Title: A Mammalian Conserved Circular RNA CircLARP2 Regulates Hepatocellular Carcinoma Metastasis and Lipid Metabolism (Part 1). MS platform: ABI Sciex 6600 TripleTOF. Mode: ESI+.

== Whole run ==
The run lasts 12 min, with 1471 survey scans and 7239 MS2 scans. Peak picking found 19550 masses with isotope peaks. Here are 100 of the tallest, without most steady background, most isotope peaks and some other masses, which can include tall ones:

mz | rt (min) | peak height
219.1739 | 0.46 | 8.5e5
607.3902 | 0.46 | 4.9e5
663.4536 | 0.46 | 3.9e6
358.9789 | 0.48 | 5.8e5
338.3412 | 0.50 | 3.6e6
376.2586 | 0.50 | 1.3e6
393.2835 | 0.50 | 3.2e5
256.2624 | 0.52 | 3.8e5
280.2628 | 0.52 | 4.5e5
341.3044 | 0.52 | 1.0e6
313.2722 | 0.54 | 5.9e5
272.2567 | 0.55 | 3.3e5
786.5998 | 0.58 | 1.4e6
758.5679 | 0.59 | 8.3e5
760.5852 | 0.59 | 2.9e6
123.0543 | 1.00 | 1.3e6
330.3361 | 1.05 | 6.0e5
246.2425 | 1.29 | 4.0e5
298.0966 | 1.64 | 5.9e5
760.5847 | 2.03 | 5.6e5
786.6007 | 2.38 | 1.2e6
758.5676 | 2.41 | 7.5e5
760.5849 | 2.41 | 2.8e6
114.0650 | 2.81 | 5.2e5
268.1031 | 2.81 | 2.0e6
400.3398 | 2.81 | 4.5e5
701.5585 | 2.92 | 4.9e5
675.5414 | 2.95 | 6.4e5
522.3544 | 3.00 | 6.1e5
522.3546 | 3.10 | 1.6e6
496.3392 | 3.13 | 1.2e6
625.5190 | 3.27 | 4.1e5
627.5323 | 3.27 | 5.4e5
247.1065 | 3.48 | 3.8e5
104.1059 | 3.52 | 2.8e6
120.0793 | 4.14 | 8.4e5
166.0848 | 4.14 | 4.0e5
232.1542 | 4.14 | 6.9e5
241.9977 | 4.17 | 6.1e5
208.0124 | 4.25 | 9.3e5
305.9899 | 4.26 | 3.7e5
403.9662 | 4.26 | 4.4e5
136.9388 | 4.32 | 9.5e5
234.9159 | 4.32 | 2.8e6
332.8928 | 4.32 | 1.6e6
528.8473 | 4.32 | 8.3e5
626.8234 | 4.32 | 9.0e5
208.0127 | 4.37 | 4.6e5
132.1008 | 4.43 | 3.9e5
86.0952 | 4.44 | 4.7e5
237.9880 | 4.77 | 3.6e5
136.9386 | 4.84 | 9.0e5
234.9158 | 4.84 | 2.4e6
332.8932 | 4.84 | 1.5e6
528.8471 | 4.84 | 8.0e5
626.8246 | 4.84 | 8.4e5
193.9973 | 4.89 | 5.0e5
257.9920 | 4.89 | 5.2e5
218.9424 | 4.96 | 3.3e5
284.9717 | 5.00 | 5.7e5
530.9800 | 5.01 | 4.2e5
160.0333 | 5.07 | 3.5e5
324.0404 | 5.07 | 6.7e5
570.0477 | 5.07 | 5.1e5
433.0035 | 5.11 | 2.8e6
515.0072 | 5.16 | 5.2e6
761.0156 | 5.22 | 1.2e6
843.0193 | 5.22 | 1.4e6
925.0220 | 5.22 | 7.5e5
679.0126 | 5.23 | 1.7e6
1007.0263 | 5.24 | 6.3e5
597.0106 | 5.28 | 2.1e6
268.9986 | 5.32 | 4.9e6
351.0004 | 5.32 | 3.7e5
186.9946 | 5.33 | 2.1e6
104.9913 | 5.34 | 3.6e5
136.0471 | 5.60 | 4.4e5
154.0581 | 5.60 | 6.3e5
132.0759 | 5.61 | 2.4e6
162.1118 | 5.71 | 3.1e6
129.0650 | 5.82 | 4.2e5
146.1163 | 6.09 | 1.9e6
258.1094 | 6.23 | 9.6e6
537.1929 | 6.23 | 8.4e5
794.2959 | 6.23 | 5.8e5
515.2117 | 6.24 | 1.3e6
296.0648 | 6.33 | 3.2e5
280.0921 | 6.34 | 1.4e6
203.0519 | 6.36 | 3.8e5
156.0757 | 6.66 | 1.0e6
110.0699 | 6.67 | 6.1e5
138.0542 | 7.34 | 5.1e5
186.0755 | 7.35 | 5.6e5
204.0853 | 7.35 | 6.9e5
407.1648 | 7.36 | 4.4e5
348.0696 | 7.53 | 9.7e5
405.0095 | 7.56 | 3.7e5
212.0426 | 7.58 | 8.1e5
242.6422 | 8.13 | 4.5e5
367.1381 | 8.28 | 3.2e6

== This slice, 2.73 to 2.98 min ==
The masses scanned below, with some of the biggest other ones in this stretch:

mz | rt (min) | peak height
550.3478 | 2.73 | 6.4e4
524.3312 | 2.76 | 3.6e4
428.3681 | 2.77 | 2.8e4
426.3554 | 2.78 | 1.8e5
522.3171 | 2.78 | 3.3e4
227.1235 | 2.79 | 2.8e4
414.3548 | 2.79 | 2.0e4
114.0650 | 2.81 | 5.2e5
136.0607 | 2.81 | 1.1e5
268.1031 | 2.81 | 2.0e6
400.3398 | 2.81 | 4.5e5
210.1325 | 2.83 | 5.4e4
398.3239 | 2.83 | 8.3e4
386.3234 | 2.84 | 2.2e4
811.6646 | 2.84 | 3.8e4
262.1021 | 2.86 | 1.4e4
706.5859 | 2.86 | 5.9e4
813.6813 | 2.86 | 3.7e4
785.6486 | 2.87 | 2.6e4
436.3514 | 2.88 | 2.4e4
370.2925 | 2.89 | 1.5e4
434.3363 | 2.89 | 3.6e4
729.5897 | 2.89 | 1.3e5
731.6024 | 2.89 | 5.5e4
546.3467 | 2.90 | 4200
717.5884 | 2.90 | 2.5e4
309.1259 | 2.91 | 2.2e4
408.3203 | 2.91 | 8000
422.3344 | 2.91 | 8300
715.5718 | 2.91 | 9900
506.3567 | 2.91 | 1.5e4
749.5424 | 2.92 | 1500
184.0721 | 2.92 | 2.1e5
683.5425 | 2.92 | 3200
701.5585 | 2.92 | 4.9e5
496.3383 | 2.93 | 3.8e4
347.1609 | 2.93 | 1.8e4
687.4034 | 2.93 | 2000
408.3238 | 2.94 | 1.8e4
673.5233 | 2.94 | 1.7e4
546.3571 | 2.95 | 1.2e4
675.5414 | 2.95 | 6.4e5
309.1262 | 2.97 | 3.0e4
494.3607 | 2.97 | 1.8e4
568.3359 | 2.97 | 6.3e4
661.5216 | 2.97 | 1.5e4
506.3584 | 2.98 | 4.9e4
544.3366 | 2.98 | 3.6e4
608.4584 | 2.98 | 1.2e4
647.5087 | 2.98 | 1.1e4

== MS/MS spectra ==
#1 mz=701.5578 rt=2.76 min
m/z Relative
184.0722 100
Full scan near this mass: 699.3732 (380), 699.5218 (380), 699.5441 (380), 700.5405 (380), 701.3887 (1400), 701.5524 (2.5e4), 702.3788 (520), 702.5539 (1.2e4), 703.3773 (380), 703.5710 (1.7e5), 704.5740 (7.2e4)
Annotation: Likely formula C39H77N2O6P ([M+H]+, ion C39H78N2O6P+). Likely class: Sphingolipids.
Assigned peaks:
184.0722: C5H15NO4P+

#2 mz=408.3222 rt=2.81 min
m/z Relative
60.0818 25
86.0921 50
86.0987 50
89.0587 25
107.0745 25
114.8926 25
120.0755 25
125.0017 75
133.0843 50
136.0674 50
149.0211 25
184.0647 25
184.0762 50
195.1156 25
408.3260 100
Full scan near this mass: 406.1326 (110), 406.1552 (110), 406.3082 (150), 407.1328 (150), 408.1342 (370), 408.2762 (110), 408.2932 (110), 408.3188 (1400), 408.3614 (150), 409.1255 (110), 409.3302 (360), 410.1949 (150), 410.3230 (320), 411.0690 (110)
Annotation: Composition C21H47NO4P+; not identified further.

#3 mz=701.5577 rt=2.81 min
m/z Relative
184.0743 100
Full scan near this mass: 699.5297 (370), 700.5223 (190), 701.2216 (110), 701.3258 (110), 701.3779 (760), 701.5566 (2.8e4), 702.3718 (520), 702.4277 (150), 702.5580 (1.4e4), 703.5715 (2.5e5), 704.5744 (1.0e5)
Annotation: Lipid SM 34:2;O2 (C39H77N2O6P, [M+H]+); chains and positions are not fixed.

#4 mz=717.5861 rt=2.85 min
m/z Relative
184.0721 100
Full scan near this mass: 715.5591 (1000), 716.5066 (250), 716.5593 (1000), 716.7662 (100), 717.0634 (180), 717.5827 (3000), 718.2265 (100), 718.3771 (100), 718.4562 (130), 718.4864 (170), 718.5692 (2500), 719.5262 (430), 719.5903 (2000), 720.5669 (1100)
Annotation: sphingomyelin; SM 35:1;O2; C40H81N2O6P; [M+H]+.
Assigned peaks:
184.0721: C5H15NO4P+

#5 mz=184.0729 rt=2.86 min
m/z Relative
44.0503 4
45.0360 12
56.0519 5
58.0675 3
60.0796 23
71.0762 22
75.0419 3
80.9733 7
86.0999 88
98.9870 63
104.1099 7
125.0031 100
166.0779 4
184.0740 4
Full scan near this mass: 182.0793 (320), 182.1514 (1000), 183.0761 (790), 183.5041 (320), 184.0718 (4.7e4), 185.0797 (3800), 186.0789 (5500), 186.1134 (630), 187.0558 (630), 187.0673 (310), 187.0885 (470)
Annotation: Elutes with scan 1, whose fragments include this mass, so it may be a piece formed before the scan. Without that clue: Composition C5H15NO4P+; not identified further. This scan alone may not settle the call. Much of the strong signal is not assigned to this ion.

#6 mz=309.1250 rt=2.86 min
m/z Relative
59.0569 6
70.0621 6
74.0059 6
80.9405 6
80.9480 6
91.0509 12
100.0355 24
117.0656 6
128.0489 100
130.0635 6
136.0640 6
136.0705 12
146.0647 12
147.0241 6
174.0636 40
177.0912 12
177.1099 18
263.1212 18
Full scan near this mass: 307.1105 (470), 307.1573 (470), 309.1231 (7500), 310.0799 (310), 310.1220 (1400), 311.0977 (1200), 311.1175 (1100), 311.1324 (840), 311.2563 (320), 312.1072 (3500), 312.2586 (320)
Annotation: Likely benzylpenilloic acid, CC1(C)SC(CNC(=O)Cc2ccccc2)NC1C(=O)O (C15H20N2O3S, [M+H]+). Likely class: Carboxylic acids and derivatives. This scan alone may not settle the call.
Assigned peaks:
74.0059: C2H4NS+
91.0509: C2H7N2O2+
117.0656: C4H9N2O2+
128.0489: C9H6N+
146.0647: C6H12NOS+
177.0912: C11H13O2+
263.1212: C14H19N2OS+ (loss of CH2O2)
Candidates for C15H20N2O3S [M+H]+, with the chance of each:
0.74 benzylpenilloic acid, CC1(C)SC(CNC(=O)Cc2ccccc2)NC1C(=O)O
0.26 other

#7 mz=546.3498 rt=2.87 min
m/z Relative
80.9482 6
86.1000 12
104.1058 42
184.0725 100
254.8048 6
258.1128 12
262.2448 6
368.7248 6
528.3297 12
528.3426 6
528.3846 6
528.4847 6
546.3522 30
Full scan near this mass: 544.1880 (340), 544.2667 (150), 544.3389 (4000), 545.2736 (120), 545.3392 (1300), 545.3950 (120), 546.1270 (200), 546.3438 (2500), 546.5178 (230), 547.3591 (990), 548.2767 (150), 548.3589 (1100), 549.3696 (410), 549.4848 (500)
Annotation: A weak lead: LPC 20:3, C28H52NO7P, [M+H]+.
Assigned peaks:
104.1058: C5H14NO+
184.0725: C5H15NO4P+
258.1128: C15H16NO3+
528.3426: C28H51NO6P+ (loss of H2O)
546.3522: C28H53NO7P+ precursor

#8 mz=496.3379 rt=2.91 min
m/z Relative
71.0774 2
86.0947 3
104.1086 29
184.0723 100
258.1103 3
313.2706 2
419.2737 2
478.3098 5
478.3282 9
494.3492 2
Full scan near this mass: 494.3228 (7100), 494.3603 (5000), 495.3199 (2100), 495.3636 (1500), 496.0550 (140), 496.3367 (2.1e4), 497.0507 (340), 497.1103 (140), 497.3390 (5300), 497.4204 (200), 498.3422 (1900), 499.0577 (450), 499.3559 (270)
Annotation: LPC 16:0, C24H50NO7P, [M+H]+ (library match). Belongs to lysophosphatidylcholine.
Assigned peaks:
184.0723: C5H15NO4P+
478.3282: C24H49NO6P+ (loss of H2O)

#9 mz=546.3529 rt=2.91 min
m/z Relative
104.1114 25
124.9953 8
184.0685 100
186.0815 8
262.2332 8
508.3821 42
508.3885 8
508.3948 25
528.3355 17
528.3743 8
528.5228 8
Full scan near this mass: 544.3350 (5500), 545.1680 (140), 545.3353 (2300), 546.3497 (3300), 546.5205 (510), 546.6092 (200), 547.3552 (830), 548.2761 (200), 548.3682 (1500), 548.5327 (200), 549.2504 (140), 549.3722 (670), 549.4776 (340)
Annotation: Composition C28H53NO7P+; not identified further. Much of the strong signal is not assigned to this ion.

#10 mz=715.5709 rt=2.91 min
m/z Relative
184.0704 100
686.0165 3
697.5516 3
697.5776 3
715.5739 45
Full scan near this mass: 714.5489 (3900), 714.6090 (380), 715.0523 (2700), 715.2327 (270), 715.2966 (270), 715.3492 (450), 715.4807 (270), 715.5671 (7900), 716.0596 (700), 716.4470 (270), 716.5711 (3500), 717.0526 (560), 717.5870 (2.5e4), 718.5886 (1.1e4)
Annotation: Composition C40H80N2O6P+; not identified further.

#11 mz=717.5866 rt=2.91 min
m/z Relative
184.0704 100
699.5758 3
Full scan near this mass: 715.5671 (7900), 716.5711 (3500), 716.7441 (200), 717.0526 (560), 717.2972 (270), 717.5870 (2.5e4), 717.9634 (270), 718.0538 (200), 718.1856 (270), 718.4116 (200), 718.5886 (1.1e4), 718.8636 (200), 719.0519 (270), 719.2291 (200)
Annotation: Composition C40H82N2O6P+; not identified further.

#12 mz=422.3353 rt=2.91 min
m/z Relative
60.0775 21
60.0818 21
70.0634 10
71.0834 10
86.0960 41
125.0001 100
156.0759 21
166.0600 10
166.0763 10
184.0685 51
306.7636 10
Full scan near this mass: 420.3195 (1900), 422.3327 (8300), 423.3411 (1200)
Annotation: Ion formula probably C22H49NO4P+. This scan alone may not settle the call.
Assigned peaks:
60.0818: C3H10N+
86.0960: C5H12N+
125.0001: C2H6O4P+
Candidates, with the chance of each:
0.14 2-[hexadecoxy(methoxy)phosphoryl]oxyethyl-trimethylazanium, CCCCCCCCCCCCCCCCOP(=O)(OC)OCC[N+](C)(C)C as [M]+
0.09 2-[heptadecoxy(hydroxy)phosphoryl]oxyethyl-trimethylazanium, CCCCCCCCCCCCCCCCCOP(=O)(O)OCC[N+](C)(C)C as [M]+
0.04 3-[hexadecoxy(hydroxy)phosphoryl]oxypropyl-trimethylazanium, CCCCCCCCCCCCCCCCOP(=O)([O-])OCCC[N+](C)(C)C as [M+H]+
0.73 other

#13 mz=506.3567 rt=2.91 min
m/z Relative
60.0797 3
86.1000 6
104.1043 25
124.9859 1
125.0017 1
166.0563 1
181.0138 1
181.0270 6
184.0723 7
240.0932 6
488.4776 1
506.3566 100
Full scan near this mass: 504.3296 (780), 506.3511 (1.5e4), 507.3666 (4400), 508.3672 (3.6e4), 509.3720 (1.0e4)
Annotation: Ion formula probably C26H53NO6P+. This scan alone may not settle the call.

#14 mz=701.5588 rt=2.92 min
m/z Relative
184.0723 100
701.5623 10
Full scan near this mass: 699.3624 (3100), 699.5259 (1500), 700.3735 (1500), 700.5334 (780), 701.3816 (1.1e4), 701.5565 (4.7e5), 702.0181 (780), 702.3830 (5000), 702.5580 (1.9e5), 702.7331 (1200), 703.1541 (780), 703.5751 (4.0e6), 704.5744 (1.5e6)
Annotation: Lipid SM 34:2;O2 (C39H77N2O6P, [M+H]+); chains and positions are not fixed. This scan alone may not settle the call.
Assigned peaks:
184.0723: C5H15NO4P+
701.5623: C39H78N2O6P+ precursor

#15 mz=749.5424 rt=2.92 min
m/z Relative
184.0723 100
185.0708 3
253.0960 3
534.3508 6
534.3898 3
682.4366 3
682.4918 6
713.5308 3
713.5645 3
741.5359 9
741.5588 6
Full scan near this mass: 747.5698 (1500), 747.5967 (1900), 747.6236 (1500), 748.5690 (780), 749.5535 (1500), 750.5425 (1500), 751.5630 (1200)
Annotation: Probably PS O-33:2, C39H74NO9P, as [M+NH4]+.
Assigned peaks:
184.0723: C5H15NO4P+

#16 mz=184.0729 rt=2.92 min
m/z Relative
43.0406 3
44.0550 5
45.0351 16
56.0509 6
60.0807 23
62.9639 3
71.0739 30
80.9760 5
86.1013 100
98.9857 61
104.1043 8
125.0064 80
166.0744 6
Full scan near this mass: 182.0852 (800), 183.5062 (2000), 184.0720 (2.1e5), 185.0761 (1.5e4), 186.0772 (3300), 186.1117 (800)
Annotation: Elutes with scan 14, which has this ion among its fragments, so it may be a piece formed before the scan. Going by this scan only: Composition C5H15NO4P+; not identified further. This scan alone may not settle the call. Much of the strong signal is not assigned to this ion.

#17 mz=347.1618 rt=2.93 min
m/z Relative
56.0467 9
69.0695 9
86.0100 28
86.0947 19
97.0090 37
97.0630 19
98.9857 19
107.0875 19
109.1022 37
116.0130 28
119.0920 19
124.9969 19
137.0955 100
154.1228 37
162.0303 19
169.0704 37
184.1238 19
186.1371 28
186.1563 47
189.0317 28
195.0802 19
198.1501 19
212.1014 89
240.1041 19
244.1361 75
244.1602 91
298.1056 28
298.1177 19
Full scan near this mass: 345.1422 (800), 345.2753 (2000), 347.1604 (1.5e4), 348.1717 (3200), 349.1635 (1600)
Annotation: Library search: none. Formula: undetermined. By mass alone: 109.1022 C8H13+, 69.0695 C5H9+.

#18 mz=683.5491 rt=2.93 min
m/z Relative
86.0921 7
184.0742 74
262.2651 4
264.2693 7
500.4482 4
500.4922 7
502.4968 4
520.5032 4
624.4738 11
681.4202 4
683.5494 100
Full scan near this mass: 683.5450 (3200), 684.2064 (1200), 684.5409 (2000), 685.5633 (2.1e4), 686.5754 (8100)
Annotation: Probably SM 34:2;O2, C39H77N2O6P, as [M+H-H2O]+.
Assigned peaks:
264.2693: C18H34N+
500.4482: C33H58NO2+
502.4968: C34H64NO+
624.4738: C36H67NO5P+ (loss of C3H9N)
683.5494: C39H76N2O5P+ precursor

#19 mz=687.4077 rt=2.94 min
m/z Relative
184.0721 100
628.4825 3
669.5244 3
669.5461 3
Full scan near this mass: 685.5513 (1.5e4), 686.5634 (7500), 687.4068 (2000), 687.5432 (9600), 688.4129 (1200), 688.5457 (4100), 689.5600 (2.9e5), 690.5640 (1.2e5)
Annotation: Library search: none. Formula candidates: C32H64O13P+ 0.14. The spectrum may be mixed.

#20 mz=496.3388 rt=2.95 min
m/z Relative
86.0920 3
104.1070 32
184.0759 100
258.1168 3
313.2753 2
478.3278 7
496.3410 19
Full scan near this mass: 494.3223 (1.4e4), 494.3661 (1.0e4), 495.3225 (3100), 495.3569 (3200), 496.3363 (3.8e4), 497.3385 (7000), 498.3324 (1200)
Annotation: [M]+ of LPC 16:0, C24H51NO7P; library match, given at the level the spectrum supports. Branching and the place of the chain on the backbone are not determined. (lysophosphatidylcholine).
Assigned peaks:
104.1070: C5H14NO+
184.0759: C12H10NO+
313.2753: C19H37O3+
478.3278: C24H49NO6P+ (loss of H2O)
496.3410: C24H51NO7P+ precursor

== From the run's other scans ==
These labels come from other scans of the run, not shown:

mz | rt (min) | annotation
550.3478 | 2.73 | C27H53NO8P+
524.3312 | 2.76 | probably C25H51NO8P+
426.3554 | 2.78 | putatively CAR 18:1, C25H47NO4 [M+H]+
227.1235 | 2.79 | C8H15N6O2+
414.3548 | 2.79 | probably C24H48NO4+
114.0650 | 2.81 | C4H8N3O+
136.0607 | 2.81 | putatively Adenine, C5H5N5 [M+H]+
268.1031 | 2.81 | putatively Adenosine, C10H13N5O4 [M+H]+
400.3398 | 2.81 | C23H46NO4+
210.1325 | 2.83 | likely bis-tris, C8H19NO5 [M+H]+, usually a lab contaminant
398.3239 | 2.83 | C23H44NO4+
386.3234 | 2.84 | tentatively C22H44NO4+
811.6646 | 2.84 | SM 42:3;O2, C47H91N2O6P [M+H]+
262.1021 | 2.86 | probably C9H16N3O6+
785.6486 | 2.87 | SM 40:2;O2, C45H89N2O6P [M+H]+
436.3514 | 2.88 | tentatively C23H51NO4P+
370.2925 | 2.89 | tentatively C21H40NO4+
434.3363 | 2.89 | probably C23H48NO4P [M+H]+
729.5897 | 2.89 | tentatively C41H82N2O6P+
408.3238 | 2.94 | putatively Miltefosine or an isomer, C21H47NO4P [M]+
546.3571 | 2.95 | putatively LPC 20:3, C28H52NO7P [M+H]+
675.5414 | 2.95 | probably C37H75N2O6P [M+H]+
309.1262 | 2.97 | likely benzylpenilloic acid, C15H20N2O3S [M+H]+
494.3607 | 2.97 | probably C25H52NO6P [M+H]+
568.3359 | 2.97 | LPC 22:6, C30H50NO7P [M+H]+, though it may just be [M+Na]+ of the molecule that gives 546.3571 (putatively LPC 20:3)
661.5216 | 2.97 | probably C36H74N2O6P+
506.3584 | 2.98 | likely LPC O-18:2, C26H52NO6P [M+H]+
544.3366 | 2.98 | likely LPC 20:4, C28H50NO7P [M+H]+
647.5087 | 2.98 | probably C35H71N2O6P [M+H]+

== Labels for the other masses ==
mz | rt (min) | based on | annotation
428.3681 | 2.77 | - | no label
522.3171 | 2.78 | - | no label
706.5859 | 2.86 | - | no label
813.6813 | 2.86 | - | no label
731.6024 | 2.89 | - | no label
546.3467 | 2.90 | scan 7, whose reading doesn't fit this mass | no label
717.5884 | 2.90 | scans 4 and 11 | SM 35:1;O2, C40H81N2O6P [M+H]+
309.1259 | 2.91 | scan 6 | likely benzylpenilloic acid, C15H20N2O3S [M+H]+
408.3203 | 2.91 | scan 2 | probably C21H47NO4P+
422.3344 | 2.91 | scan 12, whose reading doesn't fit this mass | no label
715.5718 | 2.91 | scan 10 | probably C40H80N2O6P+
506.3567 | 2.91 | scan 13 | tentatively C26H53NO6P+
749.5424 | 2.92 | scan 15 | likely PS O-33:2, C39H74NO9P [M+NH4]+
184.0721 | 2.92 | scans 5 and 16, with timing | C5H15NO4P+, probably an in-source fragment of the molecule that gives 701.5585 (SM 34:2;O2)
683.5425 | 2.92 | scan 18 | likely SM 34:2;O2, C39H77N2O6P [M+H-H2O]+
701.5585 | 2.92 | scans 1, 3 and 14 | SM 34:2;O2, C39H77N2O6P [M+H]+
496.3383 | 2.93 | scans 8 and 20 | putatively LPC 16:0, C24H50NO7P [M+H]+
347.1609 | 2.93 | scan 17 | no label
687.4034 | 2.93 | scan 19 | no label
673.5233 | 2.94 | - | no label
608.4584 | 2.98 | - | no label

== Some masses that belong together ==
- At 2.92 min, 2 masses probably come from one molecule, SM 34:2;O2 (C39H77N2O6P): 701.5585 [M+H]+ and 184.0721 fragment.